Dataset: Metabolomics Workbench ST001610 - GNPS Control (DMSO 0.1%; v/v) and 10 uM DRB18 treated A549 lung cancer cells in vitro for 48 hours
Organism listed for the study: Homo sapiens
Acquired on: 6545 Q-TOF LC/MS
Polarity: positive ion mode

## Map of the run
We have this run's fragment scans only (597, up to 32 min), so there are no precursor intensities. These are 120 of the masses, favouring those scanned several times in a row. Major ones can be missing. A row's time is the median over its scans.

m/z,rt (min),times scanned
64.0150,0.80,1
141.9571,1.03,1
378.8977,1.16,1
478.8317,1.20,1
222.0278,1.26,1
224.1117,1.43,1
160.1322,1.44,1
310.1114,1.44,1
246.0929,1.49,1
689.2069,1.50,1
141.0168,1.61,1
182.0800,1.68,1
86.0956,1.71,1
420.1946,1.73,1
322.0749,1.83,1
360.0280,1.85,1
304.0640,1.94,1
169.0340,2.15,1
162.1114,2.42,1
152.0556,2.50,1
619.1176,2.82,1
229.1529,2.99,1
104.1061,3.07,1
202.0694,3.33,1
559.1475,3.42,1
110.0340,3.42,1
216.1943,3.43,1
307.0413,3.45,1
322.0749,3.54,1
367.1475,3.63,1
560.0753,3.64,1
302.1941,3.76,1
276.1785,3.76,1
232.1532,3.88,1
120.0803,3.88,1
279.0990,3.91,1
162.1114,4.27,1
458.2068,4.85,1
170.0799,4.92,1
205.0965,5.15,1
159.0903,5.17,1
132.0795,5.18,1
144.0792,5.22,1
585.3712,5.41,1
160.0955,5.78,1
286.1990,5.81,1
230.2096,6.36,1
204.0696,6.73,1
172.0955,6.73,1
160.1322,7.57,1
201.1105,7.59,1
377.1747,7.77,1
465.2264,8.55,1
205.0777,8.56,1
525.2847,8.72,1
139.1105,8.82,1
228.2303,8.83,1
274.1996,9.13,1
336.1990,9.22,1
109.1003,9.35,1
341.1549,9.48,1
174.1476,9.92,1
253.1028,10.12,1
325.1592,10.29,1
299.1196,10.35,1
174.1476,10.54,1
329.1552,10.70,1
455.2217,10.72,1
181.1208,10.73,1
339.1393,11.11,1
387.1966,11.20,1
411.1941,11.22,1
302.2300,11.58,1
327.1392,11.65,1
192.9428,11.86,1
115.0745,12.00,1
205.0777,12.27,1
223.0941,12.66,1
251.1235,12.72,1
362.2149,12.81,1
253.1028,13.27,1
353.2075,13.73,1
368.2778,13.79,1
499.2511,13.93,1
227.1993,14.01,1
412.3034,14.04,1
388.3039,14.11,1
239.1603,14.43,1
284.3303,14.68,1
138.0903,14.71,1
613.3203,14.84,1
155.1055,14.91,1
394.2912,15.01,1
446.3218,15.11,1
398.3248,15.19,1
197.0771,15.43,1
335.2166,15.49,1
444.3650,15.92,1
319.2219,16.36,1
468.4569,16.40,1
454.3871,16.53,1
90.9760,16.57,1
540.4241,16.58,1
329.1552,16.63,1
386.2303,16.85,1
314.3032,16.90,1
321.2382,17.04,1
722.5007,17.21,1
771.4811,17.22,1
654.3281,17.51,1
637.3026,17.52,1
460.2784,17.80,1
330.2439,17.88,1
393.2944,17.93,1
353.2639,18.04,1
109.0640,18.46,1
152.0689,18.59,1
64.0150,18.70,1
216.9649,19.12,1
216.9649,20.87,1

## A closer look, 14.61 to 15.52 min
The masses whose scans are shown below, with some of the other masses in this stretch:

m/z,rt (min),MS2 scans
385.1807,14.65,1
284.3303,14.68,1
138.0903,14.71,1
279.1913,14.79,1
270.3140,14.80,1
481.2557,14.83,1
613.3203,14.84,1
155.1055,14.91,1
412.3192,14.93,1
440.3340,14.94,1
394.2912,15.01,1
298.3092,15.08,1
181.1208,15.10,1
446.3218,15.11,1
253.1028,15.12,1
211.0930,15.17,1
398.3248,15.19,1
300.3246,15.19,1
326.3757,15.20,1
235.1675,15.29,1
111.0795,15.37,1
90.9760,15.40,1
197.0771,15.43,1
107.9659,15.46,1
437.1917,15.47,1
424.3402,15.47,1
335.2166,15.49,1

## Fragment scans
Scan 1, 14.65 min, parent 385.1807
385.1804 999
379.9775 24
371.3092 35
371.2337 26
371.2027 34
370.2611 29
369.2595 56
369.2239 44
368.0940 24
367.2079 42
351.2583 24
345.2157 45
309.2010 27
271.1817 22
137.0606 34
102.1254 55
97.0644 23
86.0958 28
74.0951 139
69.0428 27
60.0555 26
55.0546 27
Low-mass fragments fit 86.0958 C5H12N+, 74.0951 C4H12N+, 55.0546 C4H7+. No formula scored well. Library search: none.

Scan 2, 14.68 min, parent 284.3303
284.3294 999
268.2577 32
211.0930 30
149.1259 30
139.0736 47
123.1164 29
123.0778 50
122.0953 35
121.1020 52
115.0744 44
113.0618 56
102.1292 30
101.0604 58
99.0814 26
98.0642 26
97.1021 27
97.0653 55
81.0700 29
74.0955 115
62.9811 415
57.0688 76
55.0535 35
Low-mass fragments fit 81.0700 C6H9+, 74.0955 C4H12N+, 57.0688 C4H9+, 55.0535 C4H7+. No formula scored well. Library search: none.

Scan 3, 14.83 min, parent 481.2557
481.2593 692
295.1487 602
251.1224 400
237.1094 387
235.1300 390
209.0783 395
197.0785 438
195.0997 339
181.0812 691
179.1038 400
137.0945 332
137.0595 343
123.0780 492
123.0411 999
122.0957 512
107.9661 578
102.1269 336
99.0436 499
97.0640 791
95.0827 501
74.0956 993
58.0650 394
Low-mass fragments fit 122.0957 C8H12N+, 102.1269 C6H16N+, 74.0956 C4H12N+, 58.0650 C3H8N+. No formula scored well. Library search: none.

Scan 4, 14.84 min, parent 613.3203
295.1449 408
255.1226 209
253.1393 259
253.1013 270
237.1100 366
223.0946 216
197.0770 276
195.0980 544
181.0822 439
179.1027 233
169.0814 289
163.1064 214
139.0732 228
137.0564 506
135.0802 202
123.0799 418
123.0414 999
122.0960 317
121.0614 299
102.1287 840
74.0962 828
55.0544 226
Low-mass fragments fit 163.1064 C6H15N2O3+, 122.0960 C8H12N+, 74.0962 C4H12N+, 55.0544 C4H7+. No formula scored well. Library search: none.

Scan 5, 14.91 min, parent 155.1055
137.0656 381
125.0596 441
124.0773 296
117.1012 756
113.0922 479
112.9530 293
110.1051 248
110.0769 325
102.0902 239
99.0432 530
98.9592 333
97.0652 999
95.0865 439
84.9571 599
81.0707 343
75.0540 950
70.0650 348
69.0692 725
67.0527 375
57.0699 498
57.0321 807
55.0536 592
Precursor loses C4H8 to 99.0432. Low-mass fragments fit 97.0652 C6H9O+, 69.0692 C5H9+, 57.0699 C4H9+, 55.0536 C4H7+. No formula scored well. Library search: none.

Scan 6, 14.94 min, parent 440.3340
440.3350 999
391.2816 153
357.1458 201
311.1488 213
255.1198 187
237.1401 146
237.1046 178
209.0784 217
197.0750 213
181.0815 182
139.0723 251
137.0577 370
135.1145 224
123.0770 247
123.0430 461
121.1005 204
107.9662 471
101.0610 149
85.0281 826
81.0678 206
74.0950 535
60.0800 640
Lipid: CAR 18:2;O (C25H45NO5, [M+H]+).
Fragment ions: 60.0800 C3H10N+; 85.0281 C4H5O2+; 121.1005 C9H13+; 123.0430 C7H7O2+; 391.2816 C24H39O4+; 440.3350 C25H46NO5+ (precursor)

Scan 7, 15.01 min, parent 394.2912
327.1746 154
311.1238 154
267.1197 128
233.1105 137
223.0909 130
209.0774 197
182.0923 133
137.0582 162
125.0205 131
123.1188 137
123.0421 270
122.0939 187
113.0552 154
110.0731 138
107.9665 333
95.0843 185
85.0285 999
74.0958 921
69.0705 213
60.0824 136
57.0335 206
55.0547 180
Low-mass fragments fit 85.0285 C4H5O2+, 74.0958 C4H12N+, 69.0705 C5H9+, 57.0335 C3H5O+, 55.0547 C4H7+. No formula scored well. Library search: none.

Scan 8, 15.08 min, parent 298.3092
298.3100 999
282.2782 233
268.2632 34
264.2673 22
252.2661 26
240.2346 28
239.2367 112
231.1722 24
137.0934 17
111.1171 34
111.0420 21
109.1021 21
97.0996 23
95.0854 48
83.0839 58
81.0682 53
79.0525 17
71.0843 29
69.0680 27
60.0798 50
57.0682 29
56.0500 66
Composition C19H40NO+; not identified further.
Fragment ions: 56.0500 C3H6N+; 60.0798 C3H10N+; 71.0843 C5H11+; 95.0854 C7H11+; 111.1171 C8H15+; 239.2367 C16H31O+; 252.2661 C17H34N+; 264.2673 C18H34N+; 268.2632 C17H34NO+; 282.2782 C18H36NO+; 298.3100 C19H40NO+ (precursor)

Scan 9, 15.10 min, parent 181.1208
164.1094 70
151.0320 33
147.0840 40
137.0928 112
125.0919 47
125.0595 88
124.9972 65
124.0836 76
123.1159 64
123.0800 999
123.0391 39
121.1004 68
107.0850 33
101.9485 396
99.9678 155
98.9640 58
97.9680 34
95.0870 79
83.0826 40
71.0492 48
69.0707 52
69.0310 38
Best ion formula, uncertain: C11H17O2+.
Fragment ions: 69.0707 C5H9+; 71.0492 C4H7O+; 121.1004 C9H13+; 123.0800 C8H11O+; 123.1159 C9H15+; 125.0595 C7H9O2+

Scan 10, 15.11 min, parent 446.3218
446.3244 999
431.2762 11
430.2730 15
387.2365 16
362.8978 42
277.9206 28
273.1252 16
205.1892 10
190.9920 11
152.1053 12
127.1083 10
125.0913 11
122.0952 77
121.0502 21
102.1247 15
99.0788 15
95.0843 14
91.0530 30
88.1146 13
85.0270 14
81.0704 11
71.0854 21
Low-mass fragments fit 81.0704 C6H9+, 71.0854 C5H11+. No formula scored well. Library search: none.

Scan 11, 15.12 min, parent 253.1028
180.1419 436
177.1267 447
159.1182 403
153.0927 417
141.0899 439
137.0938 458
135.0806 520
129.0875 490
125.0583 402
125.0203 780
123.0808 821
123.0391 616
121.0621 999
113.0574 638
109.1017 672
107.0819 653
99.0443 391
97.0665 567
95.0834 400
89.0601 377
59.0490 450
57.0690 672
Best ion formula, uncertain: C11H18NaO5+.
Fragment ions: 57.0690 C4H9+; 59.0490 C3H7O+; 89.0601 C4H9O2+; 99.0443 C5H7O2+; 109.1017 C8H13+; 113.0574 C4H10NaO2+; 121.0621 C6H10NaO+; 123.0808 C8H11O+; 125.0203 C4H6NaO3+; 125.0583 C7H9O2+; 135.0806 C9H11O+; 137.0938 C7H14NaO+; 141.0899 C8H13O2+

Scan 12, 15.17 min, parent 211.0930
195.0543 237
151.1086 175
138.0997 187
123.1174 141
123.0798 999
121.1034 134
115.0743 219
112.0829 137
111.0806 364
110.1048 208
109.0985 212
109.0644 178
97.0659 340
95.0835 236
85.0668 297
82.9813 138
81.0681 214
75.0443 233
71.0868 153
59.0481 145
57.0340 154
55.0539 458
Best ion formula, uncertain: C9H16NaO4+. The call may need more than this one scan.
Fragment ions: 55.0539 C4H7+; 57.0340 C3H5O+; 59.0481 C3H7O+; 75.0443 C3H7O2+; 109.0644 C7H9O+; 111.0806 C7H11O+; 115.0743 C6H11O2+; 123.0798 C8H11O+

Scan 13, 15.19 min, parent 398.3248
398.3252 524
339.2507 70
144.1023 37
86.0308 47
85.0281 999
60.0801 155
Lipid: CAR 16:1 (C23H43NO4, [M+H]+).
Fragment ions: 60.0801 C3H10N+; 85.0281 C4H5O2+; 339.2507 C20H35O4+; 398.3252 C23H44NO4+ (precursor)

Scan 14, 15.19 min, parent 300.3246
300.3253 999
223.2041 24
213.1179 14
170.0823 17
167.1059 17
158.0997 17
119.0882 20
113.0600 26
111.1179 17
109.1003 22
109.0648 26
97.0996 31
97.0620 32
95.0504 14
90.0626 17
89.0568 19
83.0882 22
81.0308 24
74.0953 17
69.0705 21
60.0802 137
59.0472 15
Low-mass fragments fit 74.0953 C4H12N+, 69.0705 C5H9+, 60.0802 C3H10N+. Ranked ion formulas (unconfirmed): C19H42NO+, score 0.25. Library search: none.

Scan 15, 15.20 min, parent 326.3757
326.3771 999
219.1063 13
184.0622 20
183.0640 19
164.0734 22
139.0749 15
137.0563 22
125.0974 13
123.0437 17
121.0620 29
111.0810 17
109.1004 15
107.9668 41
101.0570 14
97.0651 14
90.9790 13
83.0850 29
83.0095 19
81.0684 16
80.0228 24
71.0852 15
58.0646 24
Best ion formula, uncertain: C22H48N+.

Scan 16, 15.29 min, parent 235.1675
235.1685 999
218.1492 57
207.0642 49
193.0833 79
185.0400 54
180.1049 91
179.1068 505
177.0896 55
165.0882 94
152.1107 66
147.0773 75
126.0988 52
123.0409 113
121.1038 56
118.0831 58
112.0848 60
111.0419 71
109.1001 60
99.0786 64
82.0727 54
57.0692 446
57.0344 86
Likely formula C15H22O2 ([M+H]+, ion C15H23O2+).
Fragment ions: 57.0344 C3H5O+; 57.0692 C4H9+; 109.1001 C8H13+; 177.0896 C11H13O2+; 179.1068 C11H15O2+; 235.1685 C15H23O2+ (precursor)
Candidates for C15H22O2 [M+H]+, with the chance of each: 3,5-Ditert-butyl-4-hydroxybenzaldehyde, CC(C)(C)c1cc(C=O)cc(C(C)(C)C)c1O (26%); 3,5-Di-tert-butylsalicylaldehyde, CC(C)(C)c1cc(C=O)c(O)c(C(C)(C)C)c1 (14%); Petasol, C=C(C)C1CC2(C)C(=CC1=O)CCC(O)C2C (8%); something else (52%)

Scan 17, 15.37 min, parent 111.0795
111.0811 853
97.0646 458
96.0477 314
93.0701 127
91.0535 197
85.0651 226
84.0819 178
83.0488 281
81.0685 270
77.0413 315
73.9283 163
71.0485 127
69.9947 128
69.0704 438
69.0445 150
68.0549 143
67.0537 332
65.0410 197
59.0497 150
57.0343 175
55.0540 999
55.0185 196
Precursor loses H2O to 93.0701, C2H4 to 83.0488, CH2O to 81.0685, C2H2O to 69.0704. Low-mass fragments fit 93.0701 C7H9+, 85.0651 C5H9O+, 69.0704 C5H9+, 69.0445 C3H5N2+, 67.0537 C5H7+, 59.0497 C3H7O+, 57.0343 C3H5O+, 55.0540 C4H7+, 55.0185 C3H3O+. No formula scored well. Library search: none.

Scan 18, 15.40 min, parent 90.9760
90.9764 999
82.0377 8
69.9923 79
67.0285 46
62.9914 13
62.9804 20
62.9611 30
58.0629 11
Precursor loses CO to 62.9804. No formula scored well. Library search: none.

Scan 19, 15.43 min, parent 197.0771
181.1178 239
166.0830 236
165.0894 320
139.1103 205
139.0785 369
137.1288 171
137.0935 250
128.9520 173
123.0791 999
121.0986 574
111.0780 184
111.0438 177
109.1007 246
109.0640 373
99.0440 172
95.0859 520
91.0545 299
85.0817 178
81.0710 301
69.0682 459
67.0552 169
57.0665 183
Best ion formula, uncertain: C8H14NaO4+.

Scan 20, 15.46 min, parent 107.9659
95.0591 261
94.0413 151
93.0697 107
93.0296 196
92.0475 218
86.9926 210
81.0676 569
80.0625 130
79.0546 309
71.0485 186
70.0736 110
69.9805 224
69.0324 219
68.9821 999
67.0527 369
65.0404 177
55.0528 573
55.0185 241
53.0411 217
No formula scored well. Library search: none.

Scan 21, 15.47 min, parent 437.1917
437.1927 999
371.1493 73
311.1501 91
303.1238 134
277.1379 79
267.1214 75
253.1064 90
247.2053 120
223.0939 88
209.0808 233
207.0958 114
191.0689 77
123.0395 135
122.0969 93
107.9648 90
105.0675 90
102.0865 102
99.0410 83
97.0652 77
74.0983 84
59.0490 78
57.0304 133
Low-mass fragments fit 122.0969 C8H12N+, 97.0652 C6H9O+, 59.0490 C3H7O+. No formula scored well. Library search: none.

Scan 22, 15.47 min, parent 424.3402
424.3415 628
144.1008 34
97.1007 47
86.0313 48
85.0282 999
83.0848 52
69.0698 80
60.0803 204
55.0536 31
Composition C25H46NO4+; not identified further. Likely class: Fatty Acyls.
Fragment ions: 60.0803 C3H10N+; 69.0698 C5H9+; 83.0848 C6H11+; 85.0282 C4H5O2+; 97.1007 C7H13+; 424.3415 C25H46NO4+ (precursor)

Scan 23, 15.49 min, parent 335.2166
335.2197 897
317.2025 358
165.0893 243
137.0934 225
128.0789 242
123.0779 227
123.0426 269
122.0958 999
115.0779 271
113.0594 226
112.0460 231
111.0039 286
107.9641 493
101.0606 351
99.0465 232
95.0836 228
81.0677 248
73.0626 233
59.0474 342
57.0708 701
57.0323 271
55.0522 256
Low-mass fragments fit 122.0958 C8H12N+, 57.0708 C4H9+, 57.0323 C3H5O+. No formula scored well. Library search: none.

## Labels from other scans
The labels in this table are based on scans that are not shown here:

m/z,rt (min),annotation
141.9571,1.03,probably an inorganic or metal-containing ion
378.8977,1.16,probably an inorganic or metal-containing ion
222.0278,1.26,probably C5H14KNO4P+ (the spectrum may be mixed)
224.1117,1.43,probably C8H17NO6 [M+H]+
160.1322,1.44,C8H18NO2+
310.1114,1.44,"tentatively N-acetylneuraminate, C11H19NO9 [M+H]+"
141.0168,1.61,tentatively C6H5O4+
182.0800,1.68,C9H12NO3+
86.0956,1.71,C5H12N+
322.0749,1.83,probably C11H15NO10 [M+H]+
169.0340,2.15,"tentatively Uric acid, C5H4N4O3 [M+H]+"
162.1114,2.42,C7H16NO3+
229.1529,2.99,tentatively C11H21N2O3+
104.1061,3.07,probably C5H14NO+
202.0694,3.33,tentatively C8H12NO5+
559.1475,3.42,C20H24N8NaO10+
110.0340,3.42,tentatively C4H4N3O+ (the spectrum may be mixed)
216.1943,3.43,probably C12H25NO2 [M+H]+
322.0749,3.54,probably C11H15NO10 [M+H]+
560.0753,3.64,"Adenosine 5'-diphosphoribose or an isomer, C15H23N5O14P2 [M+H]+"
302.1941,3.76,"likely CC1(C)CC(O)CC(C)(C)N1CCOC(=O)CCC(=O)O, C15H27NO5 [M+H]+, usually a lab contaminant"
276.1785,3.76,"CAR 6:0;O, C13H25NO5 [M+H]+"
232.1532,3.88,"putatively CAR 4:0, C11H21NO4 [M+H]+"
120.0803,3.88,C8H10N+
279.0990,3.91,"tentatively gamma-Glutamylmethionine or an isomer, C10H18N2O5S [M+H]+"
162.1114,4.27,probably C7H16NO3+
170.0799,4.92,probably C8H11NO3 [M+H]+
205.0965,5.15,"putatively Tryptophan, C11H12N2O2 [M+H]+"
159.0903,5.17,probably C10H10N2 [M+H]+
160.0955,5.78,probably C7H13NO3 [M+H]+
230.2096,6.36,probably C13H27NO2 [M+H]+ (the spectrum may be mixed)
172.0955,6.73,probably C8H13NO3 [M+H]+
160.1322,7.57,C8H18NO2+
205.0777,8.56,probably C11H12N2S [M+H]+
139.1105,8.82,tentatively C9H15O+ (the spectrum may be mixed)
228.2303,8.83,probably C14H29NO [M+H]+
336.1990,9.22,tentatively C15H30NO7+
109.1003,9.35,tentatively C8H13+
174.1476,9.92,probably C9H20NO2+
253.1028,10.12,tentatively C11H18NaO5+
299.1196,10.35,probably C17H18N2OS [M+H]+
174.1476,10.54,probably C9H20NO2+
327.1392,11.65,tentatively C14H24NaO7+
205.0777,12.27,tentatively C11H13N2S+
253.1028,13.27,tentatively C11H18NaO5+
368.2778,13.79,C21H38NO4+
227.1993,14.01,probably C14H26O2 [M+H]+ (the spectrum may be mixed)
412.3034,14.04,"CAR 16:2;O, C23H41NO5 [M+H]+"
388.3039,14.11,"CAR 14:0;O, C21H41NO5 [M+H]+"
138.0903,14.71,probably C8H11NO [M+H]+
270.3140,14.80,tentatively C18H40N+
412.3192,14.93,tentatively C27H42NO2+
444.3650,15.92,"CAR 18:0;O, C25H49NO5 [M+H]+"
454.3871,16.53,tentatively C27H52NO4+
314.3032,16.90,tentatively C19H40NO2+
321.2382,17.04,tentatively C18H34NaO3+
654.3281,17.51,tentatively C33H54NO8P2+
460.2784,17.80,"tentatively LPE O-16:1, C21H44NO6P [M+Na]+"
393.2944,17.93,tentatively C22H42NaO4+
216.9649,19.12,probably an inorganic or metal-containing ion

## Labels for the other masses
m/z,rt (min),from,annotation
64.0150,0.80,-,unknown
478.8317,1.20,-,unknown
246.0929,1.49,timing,probably [M+Na]+ of the molecule that gives 224.1117 (C8H17NO6)
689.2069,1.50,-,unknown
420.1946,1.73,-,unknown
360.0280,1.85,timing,probably [M+K]+ of the molecule that gives 322.0749 (C11H15NO10)
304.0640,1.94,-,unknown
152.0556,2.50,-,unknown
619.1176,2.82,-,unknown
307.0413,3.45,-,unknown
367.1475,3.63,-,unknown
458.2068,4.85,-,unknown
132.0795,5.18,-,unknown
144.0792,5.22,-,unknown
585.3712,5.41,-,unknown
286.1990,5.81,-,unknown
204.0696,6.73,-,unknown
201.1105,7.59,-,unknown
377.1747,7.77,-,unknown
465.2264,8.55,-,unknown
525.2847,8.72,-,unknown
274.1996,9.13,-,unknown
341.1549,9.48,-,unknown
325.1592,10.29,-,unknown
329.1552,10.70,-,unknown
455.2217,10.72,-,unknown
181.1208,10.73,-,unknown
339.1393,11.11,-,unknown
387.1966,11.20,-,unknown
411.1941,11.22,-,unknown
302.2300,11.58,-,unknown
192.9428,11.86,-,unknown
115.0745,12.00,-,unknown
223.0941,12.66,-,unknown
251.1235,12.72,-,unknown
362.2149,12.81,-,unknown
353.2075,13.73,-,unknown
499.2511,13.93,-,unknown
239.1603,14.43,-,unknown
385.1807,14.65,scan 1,unknown
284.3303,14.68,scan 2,unknown
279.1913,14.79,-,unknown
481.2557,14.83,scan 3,unknown
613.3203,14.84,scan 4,unknown
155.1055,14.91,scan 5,unknown
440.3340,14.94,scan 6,"CAR 18:2;O, C25H45NO5 [M+H]+"
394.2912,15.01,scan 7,unknown
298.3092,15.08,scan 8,C19H40NO+
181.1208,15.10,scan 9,tentatively C11H17O2+
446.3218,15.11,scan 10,unknown
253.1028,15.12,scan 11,tentatively C11H18NaO5+
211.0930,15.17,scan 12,tentatively C9H16NaO4+
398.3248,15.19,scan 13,"CAR 16:1, C23H43NO4 [M+H]+"
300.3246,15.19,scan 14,unknown
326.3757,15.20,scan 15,tentatively C22H48N+
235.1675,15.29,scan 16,probably C15H22O2 [M+H]+
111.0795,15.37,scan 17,unknown
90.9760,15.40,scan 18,unknown
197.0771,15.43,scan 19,tentatively C8H14NaO4+
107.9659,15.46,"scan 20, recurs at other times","unknown (perhaps background, or a peak's tail)"
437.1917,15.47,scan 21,unknown
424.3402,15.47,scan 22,C25H46NO4+
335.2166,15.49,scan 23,unknown
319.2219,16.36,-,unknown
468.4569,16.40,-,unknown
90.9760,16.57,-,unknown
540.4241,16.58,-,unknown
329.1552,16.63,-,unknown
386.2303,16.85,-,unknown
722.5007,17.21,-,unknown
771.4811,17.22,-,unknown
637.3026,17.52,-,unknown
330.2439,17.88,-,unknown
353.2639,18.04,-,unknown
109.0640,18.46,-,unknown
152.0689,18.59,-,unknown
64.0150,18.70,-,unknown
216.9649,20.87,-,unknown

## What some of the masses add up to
- At 1.43 min, 2 masses probably come from one molecule, C8H17NO6: 224.1117 [M+H]+ and 246.0929 [M+Na]+.
- At 1.83 min, 2 masses probably come from one molecule, C11H15NO10: 322.0749 [M+H]+ and 360.0280 [M+K]+.